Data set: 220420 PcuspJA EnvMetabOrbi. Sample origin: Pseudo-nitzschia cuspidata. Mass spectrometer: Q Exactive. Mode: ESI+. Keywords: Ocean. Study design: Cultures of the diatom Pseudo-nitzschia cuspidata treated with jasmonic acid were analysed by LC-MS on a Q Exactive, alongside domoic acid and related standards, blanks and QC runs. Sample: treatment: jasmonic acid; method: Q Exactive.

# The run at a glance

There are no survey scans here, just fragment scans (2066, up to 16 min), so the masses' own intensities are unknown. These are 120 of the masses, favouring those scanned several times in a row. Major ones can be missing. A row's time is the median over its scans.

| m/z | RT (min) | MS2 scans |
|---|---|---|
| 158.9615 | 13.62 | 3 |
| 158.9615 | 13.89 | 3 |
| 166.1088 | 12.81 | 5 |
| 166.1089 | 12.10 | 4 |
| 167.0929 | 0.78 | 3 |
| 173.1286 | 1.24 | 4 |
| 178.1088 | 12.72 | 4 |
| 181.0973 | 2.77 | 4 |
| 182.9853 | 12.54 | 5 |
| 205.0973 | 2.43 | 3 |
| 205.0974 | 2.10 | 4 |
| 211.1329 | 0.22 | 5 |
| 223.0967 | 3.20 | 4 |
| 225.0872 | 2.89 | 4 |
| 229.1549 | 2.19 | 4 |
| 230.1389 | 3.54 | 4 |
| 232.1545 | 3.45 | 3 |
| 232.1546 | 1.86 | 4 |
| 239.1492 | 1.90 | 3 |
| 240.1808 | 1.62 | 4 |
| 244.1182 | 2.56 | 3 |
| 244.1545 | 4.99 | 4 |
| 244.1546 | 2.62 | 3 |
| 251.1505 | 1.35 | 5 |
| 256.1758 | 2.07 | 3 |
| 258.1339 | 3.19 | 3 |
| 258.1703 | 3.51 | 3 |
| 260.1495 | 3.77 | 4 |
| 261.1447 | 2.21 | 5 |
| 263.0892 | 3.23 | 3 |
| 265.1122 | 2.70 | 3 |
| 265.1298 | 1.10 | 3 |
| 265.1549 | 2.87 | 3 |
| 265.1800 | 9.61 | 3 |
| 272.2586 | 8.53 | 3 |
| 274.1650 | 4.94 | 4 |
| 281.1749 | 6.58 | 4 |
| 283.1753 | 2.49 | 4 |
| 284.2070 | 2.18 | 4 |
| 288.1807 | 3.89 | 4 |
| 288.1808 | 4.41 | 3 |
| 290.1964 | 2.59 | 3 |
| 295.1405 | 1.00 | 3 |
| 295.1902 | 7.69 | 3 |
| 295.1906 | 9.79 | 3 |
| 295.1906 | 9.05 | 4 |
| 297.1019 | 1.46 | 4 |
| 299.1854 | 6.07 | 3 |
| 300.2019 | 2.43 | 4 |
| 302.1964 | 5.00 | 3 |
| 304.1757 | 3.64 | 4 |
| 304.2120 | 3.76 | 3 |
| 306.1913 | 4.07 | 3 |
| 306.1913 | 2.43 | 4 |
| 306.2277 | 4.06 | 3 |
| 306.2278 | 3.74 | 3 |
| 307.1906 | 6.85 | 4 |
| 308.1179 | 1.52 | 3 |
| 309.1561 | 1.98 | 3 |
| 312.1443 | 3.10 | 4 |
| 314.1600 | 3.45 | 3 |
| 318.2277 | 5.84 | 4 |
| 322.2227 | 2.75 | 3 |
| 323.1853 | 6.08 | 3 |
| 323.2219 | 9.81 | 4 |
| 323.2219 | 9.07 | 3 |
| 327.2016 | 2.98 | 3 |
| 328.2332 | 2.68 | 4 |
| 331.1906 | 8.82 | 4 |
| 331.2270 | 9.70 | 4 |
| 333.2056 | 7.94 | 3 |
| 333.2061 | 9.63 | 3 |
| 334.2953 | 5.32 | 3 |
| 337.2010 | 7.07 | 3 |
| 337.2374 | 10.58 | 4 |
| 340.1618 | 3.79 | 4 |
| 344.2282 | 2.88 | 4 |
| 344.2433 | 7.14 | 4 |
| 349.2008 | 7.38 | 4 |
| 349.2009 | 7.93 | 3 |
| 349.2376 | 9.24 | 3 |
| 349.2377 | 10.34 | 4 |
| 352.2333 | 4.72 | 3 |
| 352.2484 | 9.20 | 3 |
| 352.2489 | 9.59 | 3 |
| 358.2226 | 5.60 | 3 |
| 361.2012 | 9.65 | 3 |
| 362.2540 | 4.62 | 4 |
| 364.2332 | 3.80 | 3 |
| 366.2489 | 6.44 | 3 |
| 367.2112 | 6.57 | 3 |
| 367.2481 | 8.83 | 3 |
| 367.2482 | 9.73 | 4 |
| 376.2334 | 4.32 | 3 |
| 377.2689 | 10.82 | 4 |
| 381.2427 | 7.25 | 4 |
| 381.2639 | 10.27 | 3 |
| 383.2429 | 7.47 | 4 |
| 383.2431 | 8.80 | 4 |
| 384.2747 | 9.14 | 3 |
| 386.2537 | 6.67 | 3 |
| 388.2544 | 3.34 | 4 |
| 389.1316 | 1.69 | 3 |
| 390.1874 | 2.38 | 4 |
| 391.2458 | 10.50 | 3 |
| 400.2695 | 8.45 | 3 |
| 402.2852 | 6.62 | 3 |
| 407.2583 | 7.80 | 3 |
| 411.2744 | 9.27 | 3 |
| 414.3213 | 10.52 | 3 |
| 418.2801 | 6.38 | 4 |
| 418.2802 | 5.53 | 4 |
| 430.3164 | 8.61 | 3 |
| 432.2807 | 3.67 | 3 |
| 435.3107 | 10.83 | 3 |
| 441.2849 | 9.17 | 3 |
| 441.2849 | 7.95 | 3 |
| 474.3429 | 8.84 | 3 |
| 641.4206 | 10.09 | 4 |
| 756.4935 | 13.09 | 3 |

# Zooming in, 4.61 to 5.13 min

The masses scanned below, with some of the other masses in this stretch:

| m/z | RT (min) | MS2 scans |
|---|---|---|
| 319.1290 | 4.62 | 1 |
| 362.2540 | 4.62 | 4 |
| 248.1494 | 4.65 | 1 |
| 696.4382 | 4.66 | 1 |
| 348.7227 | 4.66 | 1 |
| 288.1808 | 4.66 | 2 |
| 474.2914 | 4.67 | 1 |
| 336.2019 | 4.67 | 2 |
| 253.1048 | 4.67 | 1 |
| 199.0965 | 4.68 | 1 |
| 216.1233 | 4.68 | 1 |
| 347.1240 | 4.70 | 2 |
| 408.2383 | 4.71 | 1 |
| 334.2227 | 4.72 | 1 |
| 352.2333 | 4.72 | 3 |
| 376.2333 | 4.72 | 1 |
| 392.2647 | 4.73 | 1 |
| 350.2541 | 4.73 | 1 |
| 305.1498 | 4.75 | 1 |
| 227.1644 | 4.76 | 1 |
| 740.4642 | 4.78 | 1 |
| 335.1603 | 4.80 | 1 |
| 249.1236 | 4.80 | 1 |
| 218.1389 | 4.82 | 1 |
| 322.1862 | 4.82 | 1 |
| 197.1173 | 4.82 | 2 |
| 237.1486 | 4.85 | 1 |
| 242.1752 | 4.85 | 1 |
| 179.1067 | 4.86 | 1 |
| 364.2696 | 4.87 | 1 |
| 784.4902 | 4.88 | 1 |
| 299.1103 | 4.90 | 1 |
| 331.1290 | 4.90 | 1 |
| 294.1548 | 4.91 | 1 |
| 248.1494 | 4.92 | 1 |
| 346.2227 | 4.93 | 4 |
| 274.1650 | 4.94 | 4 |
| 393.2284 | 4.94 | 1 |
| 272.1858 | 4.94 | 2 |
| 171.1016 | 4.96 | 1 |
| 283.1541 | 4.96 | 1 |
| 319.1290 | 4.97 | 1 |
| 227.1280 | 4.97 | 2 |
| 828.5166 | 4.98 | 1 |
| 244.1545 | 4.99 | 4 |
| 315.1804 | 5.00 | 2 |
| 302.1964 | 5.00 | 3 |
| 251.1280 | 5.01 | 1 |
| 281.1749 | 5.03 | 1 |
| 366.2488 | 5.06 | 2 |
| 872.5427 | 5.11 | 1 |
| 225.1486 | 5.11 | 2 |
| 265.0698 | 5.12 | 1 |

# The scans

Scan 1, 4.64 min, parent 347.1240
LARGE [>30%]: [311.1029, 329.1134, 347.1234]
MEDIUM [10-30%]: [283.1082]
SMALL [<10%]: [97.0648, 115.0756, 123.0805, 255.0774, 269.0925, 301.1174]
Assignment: Ion C17H19N2O6+, likely [M+H]+ of C17H18N2O6; structure open.
Structure candidates for C17H18N2O6 [M+H]+, most likely first: O=Cc1cc(CCC(=O)O)c(Cc2[nH]c(C=O)cc2CCC(=O)O)[nH]1, p=20% | other, p=80%
Peak assignments: 97.0648 C6H9O+ | 115.0756 C6H11O2+ | 255.0774 C14H11N2O3+ (loss of C3H8O3) | 269.0925 C15H13N2O3+ (loss of C2H6O3) | 283.1082 C16H15N2O3+ (loss of CH2O2 + H2O) | 311.1029 C17H15N2O4+ (loss of 2 H2O) | 329.1134 C17H17N2O5+ (loss of H2O) | 347.1234 C17H19N2O6+ (precursor)

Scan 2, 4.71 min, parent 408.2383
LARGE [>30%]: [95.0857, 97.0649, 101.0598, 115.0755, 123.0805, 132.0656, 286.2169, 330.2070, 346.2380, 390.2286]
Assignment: Ion formula C22H34NO6+; adduct and structure open.
Peak assignments: 95.0857 C7H11+ | 97.0649 C6H9O+ | 101.0598 C5H9O2+ | 115.0755 C6H11O2+ | 132.0656 C5H10NO3+ | 286.2169 C19H28NO+ | 330.2070 C20H28NO3+ (loss of C2H6O3) | 346.2380 C21H32NO3+ (loss of CH2O3) | 390.2286 C22H32NO5+ (loss of H2O)

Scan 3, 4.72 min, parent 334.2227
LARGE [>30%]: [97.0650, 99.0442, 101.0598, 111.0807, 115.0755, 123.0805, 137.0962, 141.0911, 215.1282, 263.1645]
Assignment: Ion formula probably C16H32NO6+.
Peak assignments: 97.0650 C6H9O+ | 99.0442 C5H7O2+ | 101.0598 C5H9O2+ | 111.0807 C7H11O+ | 115.0755 C6H11O2+ | 141.0911 C8H13O2+ | 215.1282 C11H19O4+ | 263.1645 C16H23O3+

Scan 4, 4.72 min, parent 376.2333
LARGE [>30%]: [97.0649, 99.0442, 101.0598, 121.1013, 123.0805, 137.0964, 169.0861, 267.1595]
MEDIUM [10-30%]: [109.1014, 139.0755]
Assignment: Ion C18H34NO7+, likely [M+NH4]+ of C18H30O7; structure open.
Peak assignments: 97.0649 C6H9O+ | 99.0442 C5H7O2+ | 101.0598 C5H9O2+ | 109.1014 C8H13+ | 139.0755 C8H11O2+ | 169.0861 C9H13O3+ | 267.1595 C15H23O4+

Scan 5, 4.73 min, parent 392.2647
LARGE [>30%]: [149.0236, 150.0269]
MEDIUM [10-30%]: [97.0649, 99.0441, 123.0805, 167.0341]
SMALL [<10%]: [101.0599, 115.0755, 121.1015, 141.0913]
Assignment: Low-mass fragments fit 141.0913 C8H13O2+, 115.0755 C6H11O2+, 101.0599 C5H9O2+, 99.0441 C5H7O2+, 97.0649 C6H9O+.

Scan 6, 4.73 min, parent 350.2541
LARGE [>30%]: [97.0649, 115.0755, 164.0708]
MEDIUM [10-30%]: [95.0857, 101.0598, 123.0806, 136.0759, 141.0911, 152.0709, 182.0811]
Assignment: Ion formula C17H36NO6+; adduct and structure open.
Peak assignments: 95.0857 C7H11+ | 97.0649 C6H9O+ | 101.0598 C5H9O2+ | 115.0755 C6H11O2+ | 141.0911 C8H13O2+ | 152.0709 C8H10NO2+ | 164.0708 C9H10NO2+ | 182.0811 C9H12NO3+

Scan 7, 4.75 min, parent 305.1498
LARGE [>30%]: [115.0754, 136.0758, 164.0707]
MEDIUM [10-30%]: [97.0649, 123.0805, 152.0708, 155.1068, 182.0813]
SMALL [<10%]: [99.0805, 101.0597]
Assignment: Ion formula probably C16H21N2O4+.
Peak assignments: 97.0649 C6H9O+ | 99.0805 C6H11O+ | 101.0597 C5H9O2+ | 115.0754 C6H11O2+ | 136.0758 C8H10NO+ | 152.0708 C8H10NO2+ | 155.1068 C9H15O2+ | 164.0707 C9H10NO2+ | 182.0813 C9H12NO3+

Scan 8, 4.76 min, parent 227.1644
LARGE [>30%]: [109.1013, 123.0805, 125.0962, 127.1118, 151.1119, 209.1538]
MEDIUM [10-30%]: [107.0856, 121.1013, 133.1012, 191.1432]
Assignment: Ion C13H23O3+, likely [M+H]+ of C13H22O3; structure open.
Structure candidates for C13H22O3 [M+H]+, most likely first: 6,6-dimethyl-2,5,10-undecanetrione, CC(=O)CCCC(C)(C)C(=O)CCC(C)=O, p=19% | other, p=81%
Peak assignments: 107.0856 C8H11+ | 109.1013 C8H13+ | 125.0962 C8H13O+ | 127.1118 C8H15O+ | 151.1119 C10H15O+ (loss of C3H8O2) | 191.1432 C13H19O+ (loss of 2 H2O) | 209.1538 C13H21O2+ (loss of H2O)

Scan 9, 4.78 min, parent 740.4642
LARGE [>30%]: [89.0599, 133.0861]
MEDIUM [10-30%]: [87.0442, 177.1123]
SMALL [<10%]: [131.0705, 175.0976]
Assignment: [M+NH4]+ of C32H66O17, probably HO-PEG16-OH, OCCOCCOCCOCCOCCOCCOCCOCCOCCOCCOCCOCCOCCOCCOCCOCCO. Class: Organooxygen compounds.
Structure candidates for C32H66O17 [M+NH4]+, most likely first: HO-PEG16-OH, OCCOCCOCCOCCOCCOCCOCCOCCOCCOCCOCCOCCOCCOCCOCCOCCO, p=84% | other, p=16%
Peak assignments: 87.0442 C4H7O2+ | 89.0599 C4H9O2+ (piece *CCOCCO) | 131.0705 C6H11O3+ | 177.1123 C8H17O4+ (piece *CCOCCOCCOCCO)

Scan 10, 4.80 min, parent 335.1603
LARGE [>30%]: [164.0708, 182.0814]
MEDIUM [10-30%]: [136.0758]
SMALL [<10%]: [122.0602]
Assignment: Ion formula C17H23N2O5+; adduct and structure open.
Structure candidates for C17H22N2O5 [M+H]+, most likely first: CC(=O)c1c(C)[nH]c(C(=O)N2CC3COCCC3(C(=O)O)C2)c1C, p=18% | other, p=82%
Peak assignments: 122.0602 C7H8NO+ | 136.0758 C8H10NO+ | 164.0708 C9H10NO2+ | 182.0814 C9H12NO3+

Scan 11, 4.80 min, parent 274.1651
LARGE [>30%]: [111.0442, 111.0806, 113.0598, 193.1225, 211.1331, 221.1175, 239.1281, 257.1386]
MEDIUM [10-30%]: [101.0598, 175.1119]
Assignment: Ion formula C13H24NO5+; adduct and structure open.
Peak assignments: 101.0598 C5H9O2+ | 111.0442 C6H7O2+ | 111.0806 C7H11O+ | 113.0598 C6H9O2+ | 175.1119 C12H15O+ | 193.1225 C12H17O2+ | 211.1331 C12H19O3+ (loss of CH5NO2) | 221.1175 C13H17O3+ (loss of 2 H2O + NH3) | 239.1281 C13H19O4+ (loss of H2O + NH3) | 257.1386 C13H21O5+ (loss of NH3)

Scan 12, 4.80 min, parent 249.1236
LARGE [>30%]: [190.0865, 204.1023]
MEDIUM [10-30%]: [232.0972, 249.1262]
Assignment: Ion C13H17N2O3+, likely [M+H]+ of C13H16N2O3; structure open.
Structure candidates for C13H16N2O3 [M+H]+, most likely first: 2-(5-methoxy-1,3-dimethyl-2-oxoindol-3-yl)acetamide, COc1ccc2c(c1)C(C)(CC(N)=O)C(=O)N2C, p=30% | other, p=70%
Peak assignments: 190.0865 C11H12NO2+ (loss of C2H5NO) | 204.1023 C12H14NO2+ (loss of CH3NO) | 232.0972 C13H14NO3+ (loss of NH3) | 249.1262 C13H17N2O3+ (precursor)

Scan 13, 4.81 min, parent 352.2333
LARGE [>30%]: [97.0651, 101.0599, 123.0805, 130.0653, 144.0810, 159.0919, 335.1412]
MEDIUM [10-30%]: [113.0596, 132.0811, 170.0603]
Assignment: Low-mass fragments fit 159.0919 C10H11N2+, 144.0810 C10H10N+, 132.0811 C9H10N+, 130.0653 C9H8N+, 113.0596 C6H9O2+, 101.0599 C5H9O2+, 97.0651 C6H9O+. Possible markers: 159.0919 (tryptophan immonium), 130.0653 (indole methylene).

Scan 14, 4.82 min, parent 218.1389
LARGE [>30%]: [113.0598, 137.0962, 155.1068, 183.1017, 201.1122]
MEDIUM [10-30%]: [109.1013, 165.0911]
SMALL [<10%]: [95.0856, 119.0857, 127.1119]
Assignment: Ion formula C10H20NO4+; adduct and structure open.
Peak assignments: 95.0856 C7H11+ | 109.1013 C8H13+ | 113.0598 C6H9O2+ | 119.0857 C9H11+ | 127.1119 C8H15O+ (loss of C2H5NO3) | 155.1068 C9H15O2+ (loss of CH5NO2) | 165.0911 C10H13O2+ (loss of 2 H2O + NH3) | 183.1017 C10H15O3+ (loss of H2O + NH3) | 201.1122 C10H17O4+ (loss of NH3)

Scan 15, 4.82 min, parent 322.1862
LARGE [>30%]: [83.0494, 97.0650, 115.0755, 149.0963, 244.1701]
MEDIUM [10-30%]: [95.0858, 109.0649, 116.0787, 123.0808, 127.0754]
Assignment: Ion formula probably C14H28NO7+. The call may need more than this one scan.
Peak assignments: 83.0494 C5H7O+ | 95.0858 C7H11+ | 97.0650 C6H9O+ | 109.0649 C7H9O+ | 115.0755 C6H11O2+ | 127.0754 C7H11O2+ | 149.0963 C10H13O+

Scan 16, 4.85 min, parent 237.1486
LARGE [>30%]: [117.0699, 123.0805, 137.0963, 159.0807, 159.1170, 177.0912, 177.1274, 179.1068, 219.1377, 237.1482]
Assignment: Ion formula C14H21O3+; adduct and structure open.
Peak assignments: 117.0699 C9H9+ | 159.0807 C11H11O+ | 177.0912 C11H13O2+ (loss of C3H8O) | 177.1274 C12H17O+ (loss of C2H4O2) | 179.1068 C11H15O2+ (loss of C3H6O) | 219.1377 C14H19O2+ (loss of H2O) | 237.1482 C14H21O3+ (precursor)

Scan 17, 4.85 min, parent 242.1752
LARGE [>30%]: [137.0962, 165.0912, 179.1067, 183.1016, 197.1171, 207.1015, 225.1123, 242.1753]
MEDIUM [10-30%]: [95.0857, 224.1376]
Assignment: Ion C13H24NO3+, likely [M+NH4]+ of C13H20O3; structure open.
Peak assignments: 95.0857 C7H11+ | 165.0912 C10H13O2+ | 179.1067 C11H15O2+ | 183.1016 C10H15O3+ (loss of C3H9N) | 197.1171 C11H17O3+ (loss of C2H7N) | 242.1753 C13H24NO3+ (precursor)

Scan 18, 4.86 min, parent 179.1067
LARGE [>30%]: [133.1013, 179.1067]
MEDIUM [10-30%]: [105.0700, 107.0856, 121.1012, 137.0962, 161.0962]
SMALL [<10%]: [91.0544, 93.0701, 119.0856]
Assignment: Ion formula C11H15O2+; adduct and structure open.
Peak assignments: 91.0544 C7H7+ (loss of C4H8O2) | 93.0701 C7H9+ (loss of C4H6O2) | 105.0700 C8H9+ (loss of C3H6O2) | 107.0856 C8H11+ (loss of C3H4O2) | 119.0856 C9H11+ (loss of C2H4O2) | 161.0962 C11H13O+ (loss of H2O) | 179.1067 C11H15O2+ (precursor)

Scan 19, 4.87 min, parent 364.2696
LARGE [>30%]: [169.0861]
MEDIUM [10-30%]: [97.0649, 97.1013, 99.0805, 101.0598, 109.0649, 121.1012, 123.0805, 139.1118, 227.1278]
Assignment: Ion formula probably C18H38NO6+.
Peak assignments: 97.0649 C6H9O+ | 97.1013 C7H13+ | 99.0805 C6H11O+ | 101.0598 C5H9O2+ | 109.0649 C7H9O+ | 139.1118 C9H15O+ | 169.0861 C9H13O3+

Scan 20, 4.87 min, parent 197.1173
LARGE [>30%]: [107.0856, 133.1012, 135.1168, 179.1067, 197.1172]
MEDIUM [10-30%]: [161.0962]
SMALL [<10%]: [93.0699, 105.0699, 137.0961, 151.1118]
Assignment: Loliolide, C11H16O3, [M+H]+, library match (level 2). SMILES CC1(C)CC(O)CC2(C)OC(=O)C=C12. Belongs to Organoheterocyclic compounds > Benzofurans.
Peak assignments: 93.0699 C7H9+ | 105.0699 C8H9+ (loss of C3H8O3) | 107.0856 C8H11+ (loss of C3H6O3) | 135.1168 C10H15+ (loss of CH2O3) | 151.1118 C10H15O+ (loss of CH2O2) | 161.0962 C11H13O+ (loss of 2 H2O) | 179.1067 C11H15O2+ (loss of H2O) | 197.1172 C11H17O3+ (precursor)

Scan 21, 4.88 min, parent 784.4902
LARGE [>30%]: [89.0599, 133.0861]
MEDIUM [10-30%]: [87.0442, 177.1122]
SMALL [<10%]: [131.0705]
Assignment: [M+NH4]+ of C34H70O18, probably HO-PEG17-OH, OCCOCCOCCOCCOCCOCCOCCOCCOCCOCCOCCOCCOCCOCCOCCOCCOCCO. Class: Organooxygen compounds.
Structure candidates for C34H70O18 [M+NH4]+, most likely first: HO-PEG17-OH, OCCOCCOCCOCCOCCOCCOCCOCCOCCOCCOCCOCCOCCOCCOCCOCCOCCO, p=87% | other, p=13%
Peak assignments: 87.0442 C4H7O2+ | 89.0599 C4H9O2+ (piece *CCOCCO) | 131.0705 C6H11O3+ | 177.1122 C8H17O4+ (piece *CCOCCOCCOCCO)

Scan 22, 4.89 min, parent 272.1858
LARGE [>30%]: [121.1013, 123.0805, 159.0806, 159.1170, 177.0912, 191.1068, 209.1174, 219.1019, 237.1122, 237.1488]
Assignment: Ion C14H26NO4+, likely [M+NH4]+ of C14H22O4; structure open.
Peak assignments: 159.0806 C11H11O+ | 177.0912 C11H13O2+ | 191.1068 C12H15O2+ | 209.1174 C12H17O3+ | 237.1488 C14H21O3+ (loss of H2O + NH3)

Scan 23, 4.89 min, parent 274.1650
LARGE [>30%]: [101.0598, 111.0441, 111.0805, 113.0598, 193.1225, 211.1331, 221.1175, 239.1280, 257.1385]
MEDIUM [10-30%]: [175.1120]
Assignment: Ion formula C13H24NO5+; adduct and structure open.
Peak assignments: 101.0598 C5H9O2+ | 111.0441 C6H7O2+ | 111.0805 C7H11O+ | 113.0598 C6H9O2+ | 175.1120 C12H15O+ | 193.1225 C12H17O2+ | 211.1331 C12H19O3+ (loss of CH5NO2) | 221.1175 C13H17O3+ (loss of 2 H2O + NH3) | 239.1280 C13H19O4+ (loss of H2O + NH3) | 257.1385 C13H21O5+ (loss of NH3)

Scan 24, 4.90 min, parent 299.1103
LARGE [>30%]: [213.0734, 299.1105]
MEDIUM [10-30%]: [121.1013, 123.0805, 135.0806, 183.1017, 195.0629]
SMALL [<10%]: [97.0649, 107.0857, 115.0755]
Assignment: Ion formula probably C12H20NaO7+.
Peak assignments: 97.0649 C6H9O+ | 107.0857 C8H11+ | 115.0755 C6H11O2+ | 135.0806 C9H11O+ | 183.1017 C10H15O3+ | 195.0629 C8H12NaO4+ | 213.0734 C8H14NaO5+ (loss of C4H6O2) | 299.1105 C12H20NaO7+ (precursor)

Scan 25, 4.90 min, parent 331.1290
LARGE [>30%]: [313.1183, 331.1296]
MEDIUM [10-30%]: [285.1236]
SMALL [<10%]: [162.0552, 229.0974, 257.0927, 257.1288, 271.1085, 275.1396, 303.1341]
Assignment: Ion formula C17H19N2O5+; adduct and structure open.
Peak assignments: 162.0552 C9H8NO2+ | 229.0974 C13H13N2O2+ | 257.0927 C14H13N2O3+ (loss of C3H6O2) | 257.1288 C15H17N2O2+ (loss of C2H2O3) | 271.1085 C15H15N2O3+ (loss of C2H4O2) | 275.1396 C15H19N2O3+ (loss of C2O2) | 285.1236 C16H17N2O3+ (loss of CH2O2) | 303.1341 C16H19N2O4+ (loss of CO) | 313.1183 C17H17N2O4+ (loss of H2O) | 331.1296 C17H19N2O5+ (precursor)

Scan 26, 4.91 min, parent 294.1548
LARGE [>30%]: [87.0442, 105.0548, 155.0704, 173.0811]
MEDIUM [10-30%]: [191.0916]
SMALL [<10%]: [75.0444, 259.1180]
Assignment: Tentatively 3R-[3R-(3R-Hydroxybutyryloxy)-butyryloxy)buteric acid, CC(O)CC(=O)OC(C)CC(=O)OC(C)CC(=O)O (C12H20O7, [M+NH4]+). Class: Carboxylic acids and derivatives.
Structure candidates for C12H20O7 [M+NH4]+, most likely first: 3R-[3R-(3R-Hydroxybutyryloxy)-butyryloxy)buteric acid, CC(O)CC(=O)OC(C)CC(=O)OC(C)CC(=O)O, p=70% | other, p=30%
Peak assignments: 87.0442 C4H7O2+ | 105.0548 C4H9O3+ | 155.0704 C8H11O3+ | 173.0811 C8H13O4+ | 191.0916 C8H15O5+ | 259.1180 C12H19O6+ (loss of H2O + NH3)

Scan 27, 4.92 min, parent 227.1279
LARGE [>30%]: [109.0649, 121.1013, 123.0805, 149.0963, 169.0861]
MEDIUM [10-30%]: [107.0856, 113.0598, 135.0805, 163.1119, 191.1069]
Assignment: Ion formula C12H19O4+; adduct and structure open.
Peak assignments: 107.0856 C8H11+ | 109.0649 C7H9O+ | 113.0598 C6H9O2+ | 135.0805 C9H11O+ (loss of C3H8O3) | 149.0963 C10H13O+ (loss of C2H6O3) | 163.1119 C11H15O+ (loss of CH2O2 + H2O) | 169.0861 C9H13O3+ (loss of C3H6O) | 191.1069 C12H15O2+ (loss of 2 H2O)

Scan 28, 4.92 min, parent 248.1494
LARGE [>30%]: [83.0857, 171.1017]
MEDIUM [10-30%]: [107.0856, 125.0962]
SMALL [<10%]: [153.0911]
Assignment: Ion C11H22NO5+, likely [M+NH4]+ of C11H18O5; structure open.
Peak assignments: 83.0857 C6H11+ | 107.0856 C8H11+ | 125.0962 C8H13O+ | 153.0911 C9H13O2+ | 171.1017 C9H15O3+ (loss of C2H7NO2)

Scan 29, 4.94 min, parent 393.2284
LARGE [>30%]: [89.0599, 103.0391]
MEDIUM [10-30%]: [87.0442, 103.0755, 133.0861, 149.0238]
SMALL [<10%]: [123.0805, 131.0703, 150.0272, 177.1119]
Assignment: Formula candidates: C22H33O6+ 0.29. Low-mass fragments fit 131.0703 C6H11O3+, 103.0755 C5H11O2+, 103.0391 C4H7O3+, 89.0599 C4H9O2+, 87.0442 C4H7O2+. Possible markers: 89.0599 (polyethylene glycol unit).

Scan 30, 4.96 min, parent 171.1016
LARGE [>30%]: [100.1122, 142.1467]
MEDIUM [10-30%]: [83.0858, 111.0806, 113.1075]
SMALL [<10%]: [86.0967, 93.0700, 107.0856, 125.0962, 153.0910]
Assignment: Ion C9H15O3+, likely [M+H]+ of C9H14O3; structure open. Much of the strong signal is not assigned to this ion.

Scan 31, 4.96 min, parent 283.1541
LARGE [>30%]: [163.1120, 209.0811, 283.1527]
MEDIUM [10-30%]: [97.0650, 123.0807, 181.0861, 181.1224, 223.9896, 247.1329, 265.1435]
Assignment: Ion formula C15H23O5+; adduct and structure open.
Peak assignments: 97.0650 C6H9O+ | 163.1120 C11H15O+ | 181.0861 C10H13O3+ | 181.1224 C11H17O2+ | 209.0811 C11H13O4+ (loss of C4H10O) | 247.1329 C15H19O3+ (loss of 2 H2O) | 265.1435 C15H21O4+ (loss of H2O) | 283.1527 C15H23O5+ (precursor)

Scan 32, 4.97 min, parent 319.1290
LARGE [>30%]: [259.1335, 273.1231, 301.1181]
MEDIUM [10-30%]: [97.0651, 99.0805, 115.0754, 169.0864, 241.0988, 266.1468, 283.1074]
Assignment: Ion formula probably C16H19N2O5+.
Structure candidates for C16H18N2O5 [M+H]+, most likely first: C=CC1=C(C)C(=O)NC1(O)C=C1NC(=O)C(CCC(=O)O)=C1C, p=8% | C=CC1=C(C)C(O)(C=C2NC(=O)C(CCC(=O)O)=C2C)NC1=O, p=7% | other, p=85%
Peak assignments: 97.0651 C6H9O+ | 99.0805 C6H11O+ | 115.0754 C6H11O2+ | 169.0864 C9H13O3+ | 273.1231 C15H17N2O3+ (loss of CH2O2) | 283.1074 C16H15N2O3+ (loss of 2 H2O) | 301.1181 C16H17N2O4+ (loss of H2O)

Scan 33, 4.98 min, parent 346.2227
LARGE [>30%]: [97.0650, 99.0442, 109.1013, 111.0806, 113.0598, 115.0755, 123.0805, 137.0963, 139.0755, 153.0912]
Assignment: Ion formula C17H32NO6+; adduct and structure open.
Peak assignments: 97.0650 C6H9O+ | 99.0442 C5H7O2+ | 109.1013 C8H13+ | 111.0806 C7H11O+ | 113.0598 C6H9O2+ | 115.0755 C6H11O2+ | 139.0755 C8H11O2+ | 153.0912 C9H13O2+

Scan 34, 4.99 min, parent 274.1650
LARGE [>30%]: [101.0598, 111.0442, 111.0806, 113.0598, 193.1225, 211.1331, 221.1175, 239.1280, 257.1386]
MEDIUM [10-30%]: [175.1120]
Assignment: Ion formula C13H24NO5+; adduct and structure open.
Peak assignments: 101.0598 C5H9O2+ | 111.0442 C6H7O2+ | 111.0806 C7H11O+ | 113.0598 C6H9O2+ | 175.1120 C12H15O+ | 193.1225 C12H17O2+ | 211.1331 C12H19O3+ (loss of CH5NO2) | 221.1175 C13H17O3+ (loss of 2 H2O + NH3) | 239.1280 C13H19O4+ (loss of H2O + NH3) | 257.1386 C13H21O5+ (loss of NH3)

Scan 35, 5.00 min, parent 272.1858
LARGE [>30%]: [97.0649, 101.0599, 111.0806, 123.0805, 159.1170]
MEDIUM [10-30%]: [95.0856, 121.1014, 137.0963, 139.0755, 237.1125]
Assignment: Ion C14H26NO4+, likely [M+NH4]+ of C14H22O4; structure open.
Peak assignments: 95.0856 C7H11+ | 97.0649 C6H9O+ | 101.0599 C5H9O2+ | 111.0806 C7H11O+ | 139.0755 C8H11O2+

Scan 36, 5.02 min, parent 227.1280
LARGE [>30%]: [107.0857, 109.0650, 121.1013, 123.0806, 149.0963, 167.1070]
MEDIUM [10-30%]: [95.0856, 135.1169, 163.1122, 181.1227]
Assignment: Ion C12H19O4+, likely [M+H]+ of C12H18O4; structure open.
Peak assignments: 95.0856 C7H11+ | 107.0857 C8H11+ | 109.0650 C7H9O+ | 135.1169 C10H15+ (loss of C2H4O4) | 149.0963 C10H13O+ (loss of C2H6O3) | 163.1122 C11H15O+ (loss of CH2O2 + H2O) | 167.1070 C10H15O2+ (loss of C2H4O2) | 181.1227 C11H17O2+ (loss of CH2O2)

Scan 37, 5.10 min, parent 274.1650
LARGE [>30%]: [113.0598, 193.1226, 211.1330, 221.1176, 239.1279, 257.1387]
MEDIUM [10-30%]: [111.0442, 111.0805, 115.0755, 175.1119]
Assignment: Ion formula C13H24NO5+; adduct and structure open.
Peak assignments: 111.0442 C6H7O2+ | 111.0805 C7H11O+ | 113.0598 C6H9O2+ | 115.0755 C6H11O2+ | 175.1119 C12H15O+ | 193.1226 C12H17O2+ | 211.1330 C12H19O3+ (loss of CH5NO2) | 221.1176 C13H17O3+ (loss of 2 H2O + NH3) | 239.1279 C13H19O4+ (loss of H2O + NH3) | 257.1387 C13H21O5+ (loss of NH3)

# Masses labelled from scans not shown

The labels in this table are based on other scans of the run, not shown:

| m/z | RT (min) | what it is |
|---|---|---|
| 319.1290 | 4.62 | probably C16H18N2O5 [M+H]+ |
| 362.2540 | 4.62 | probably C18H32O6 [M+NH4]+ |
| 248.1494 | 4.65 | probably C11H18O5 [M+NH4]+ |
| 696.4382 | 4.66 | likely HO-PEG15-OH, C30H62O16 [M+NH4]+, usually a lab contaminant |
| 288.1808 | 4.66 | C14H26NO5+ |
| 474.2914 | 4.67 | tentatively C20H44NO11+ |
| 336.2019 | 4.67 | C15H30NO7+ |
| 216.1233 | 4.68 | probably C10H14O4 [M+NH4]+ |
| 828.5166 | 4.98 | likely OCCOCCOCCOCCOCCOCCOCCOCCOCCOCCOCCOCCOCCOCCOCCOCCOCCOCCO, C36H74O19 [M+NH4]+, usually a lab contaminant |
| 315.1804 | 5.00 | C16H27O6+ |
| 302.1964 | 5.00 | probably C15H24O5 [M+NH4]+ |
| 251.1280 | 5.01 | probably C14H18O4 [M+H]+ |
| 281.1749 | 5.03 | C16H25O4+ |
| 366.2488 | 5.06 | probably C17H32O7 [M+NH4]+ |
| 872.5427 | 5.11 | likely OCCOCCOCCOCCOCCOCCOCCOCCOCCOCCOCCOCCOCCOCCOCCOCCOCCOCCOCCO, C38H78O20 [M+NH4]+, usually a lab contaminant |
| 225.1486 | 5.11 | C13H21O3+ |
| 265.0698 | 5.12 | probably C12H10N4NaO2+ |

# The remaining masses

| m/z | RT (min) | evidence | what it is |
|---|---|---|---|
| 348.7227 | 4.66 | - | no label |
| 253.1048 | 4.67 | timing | probably [M+Na]+ of the molecule that gives 248.1494 (C11H18O5) |
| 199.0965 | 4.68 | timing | probably [M+H]+ of the molecule that gives 216.1233 (C10H14O4) |
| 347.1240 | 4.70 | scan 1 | probably C17H18N2O6 [M+H]+ |
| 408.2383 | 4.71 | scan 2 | C22H34NO6+ |
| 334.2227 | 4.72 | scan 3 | tentatively C16H32NO6+ |
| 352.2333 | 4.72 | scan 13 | no label |
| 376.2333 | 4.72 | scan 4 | probably C18H30O7 [M+NH4]+ |
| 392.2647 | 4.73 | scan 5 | no label |
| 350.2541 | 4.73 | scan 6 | C17H36NO6+ |
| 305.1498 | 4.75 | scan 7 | tentatively C16H21N2O4+ |
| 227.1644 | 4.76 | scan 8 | probably C13H22O3 [M+H]+ |
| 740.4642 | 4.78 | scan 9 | likely HO-PEG16-OH, C32H66O17 [M+NH4]+, usually a lab contaminant |
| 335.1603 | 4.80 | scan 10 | C17H23N2O5+ |
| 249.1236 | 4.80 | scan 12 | probably C13H16N2O3 [M+H]+ |
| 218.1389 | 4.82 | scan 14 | C10H20NO4+ |
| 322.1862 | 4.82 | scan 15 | tentatively C14H28NO7+ |
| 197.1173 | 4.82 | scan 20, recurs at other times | putatively Loliolide, C11H16O3 [M+H]+ (perhaps background, or a peak's tail) |
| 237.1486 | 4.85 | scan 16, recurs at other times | C14H21O3+ (perhaps background, or a peak's tail) |
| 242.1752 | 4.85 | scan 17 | probably C13H20O3 [M+NH4]+ |
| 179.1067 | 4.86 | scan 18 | C11H15O2+ |
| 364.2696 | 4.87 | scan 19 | tentatively C18H38NO6+ |
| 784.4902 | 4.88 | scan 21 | likely HO-PEG17-OH, C34H70O18 [M+NH4]+, usually a lab contaminant |
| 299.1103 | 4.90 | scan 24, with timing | probably [M+Na]+ of the molecule that gives 294.1548 (C12H20O7) |
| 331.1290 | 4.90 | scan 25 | C17H19N2O5+ |
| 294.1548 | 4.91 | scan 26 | tentatively 3R-[3R-(3R-Hydroxybutyryloxy)-butyryloxy)buteric acid, C12H20O7 [M+NH4]+ |
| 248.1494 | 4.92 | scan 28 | probably C11H18O5 [M+NH4]+ |
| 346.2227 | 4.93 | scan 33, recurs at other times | C17H32NO6+ (perhaps background, or a peak's tail) |
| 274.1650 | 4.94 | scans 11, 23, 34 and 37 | C13H24NO5+ |
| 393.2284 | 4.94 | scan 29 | no label |
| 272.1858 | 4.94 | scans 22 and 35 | probably C14H22O4 [M+NH4]+ |
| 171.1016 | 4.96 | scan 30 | probably C9H14O3 [M+H]+ (the spectrum may be mixed) |
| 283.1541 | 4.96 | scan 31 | C15H23O5+ |
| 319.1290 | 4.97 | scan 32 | tentatively C16H19N2O5+ |
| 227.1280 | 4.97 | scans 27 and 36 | probably C12H18O4 [M+H]+ |
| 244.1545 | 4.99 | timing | probably [M+NH4]+ of the molecule that gives 227.1280 (C12H18O4) |

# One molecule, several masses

- At 4.65 min, 2 masses probably come from one molecule, C11H18O5: 248.1494 [M+NH4]+ and 253.1048 [M+Na]+.
- At 4.68 min, 2 masses probably come from one molecule, C10H14O4: 216.1233 [M+NH4]+ and 199.0965 [M+H]+.
- At 4.91 min, 2 masses probably come from one molecule, tentatively 3R-[3R-(3R-Hydroxybutyryloxy)-butyryloxy)buteric acid (C12H20O7): 294.1548 [M+NH4]+ and 299.1103 [M+Na]+.
- At 4.97 min, 2 masses probably come from one molecule, C12H18O4: 227.1280 [M+H]+ and 244.1545 [M+NH4]+.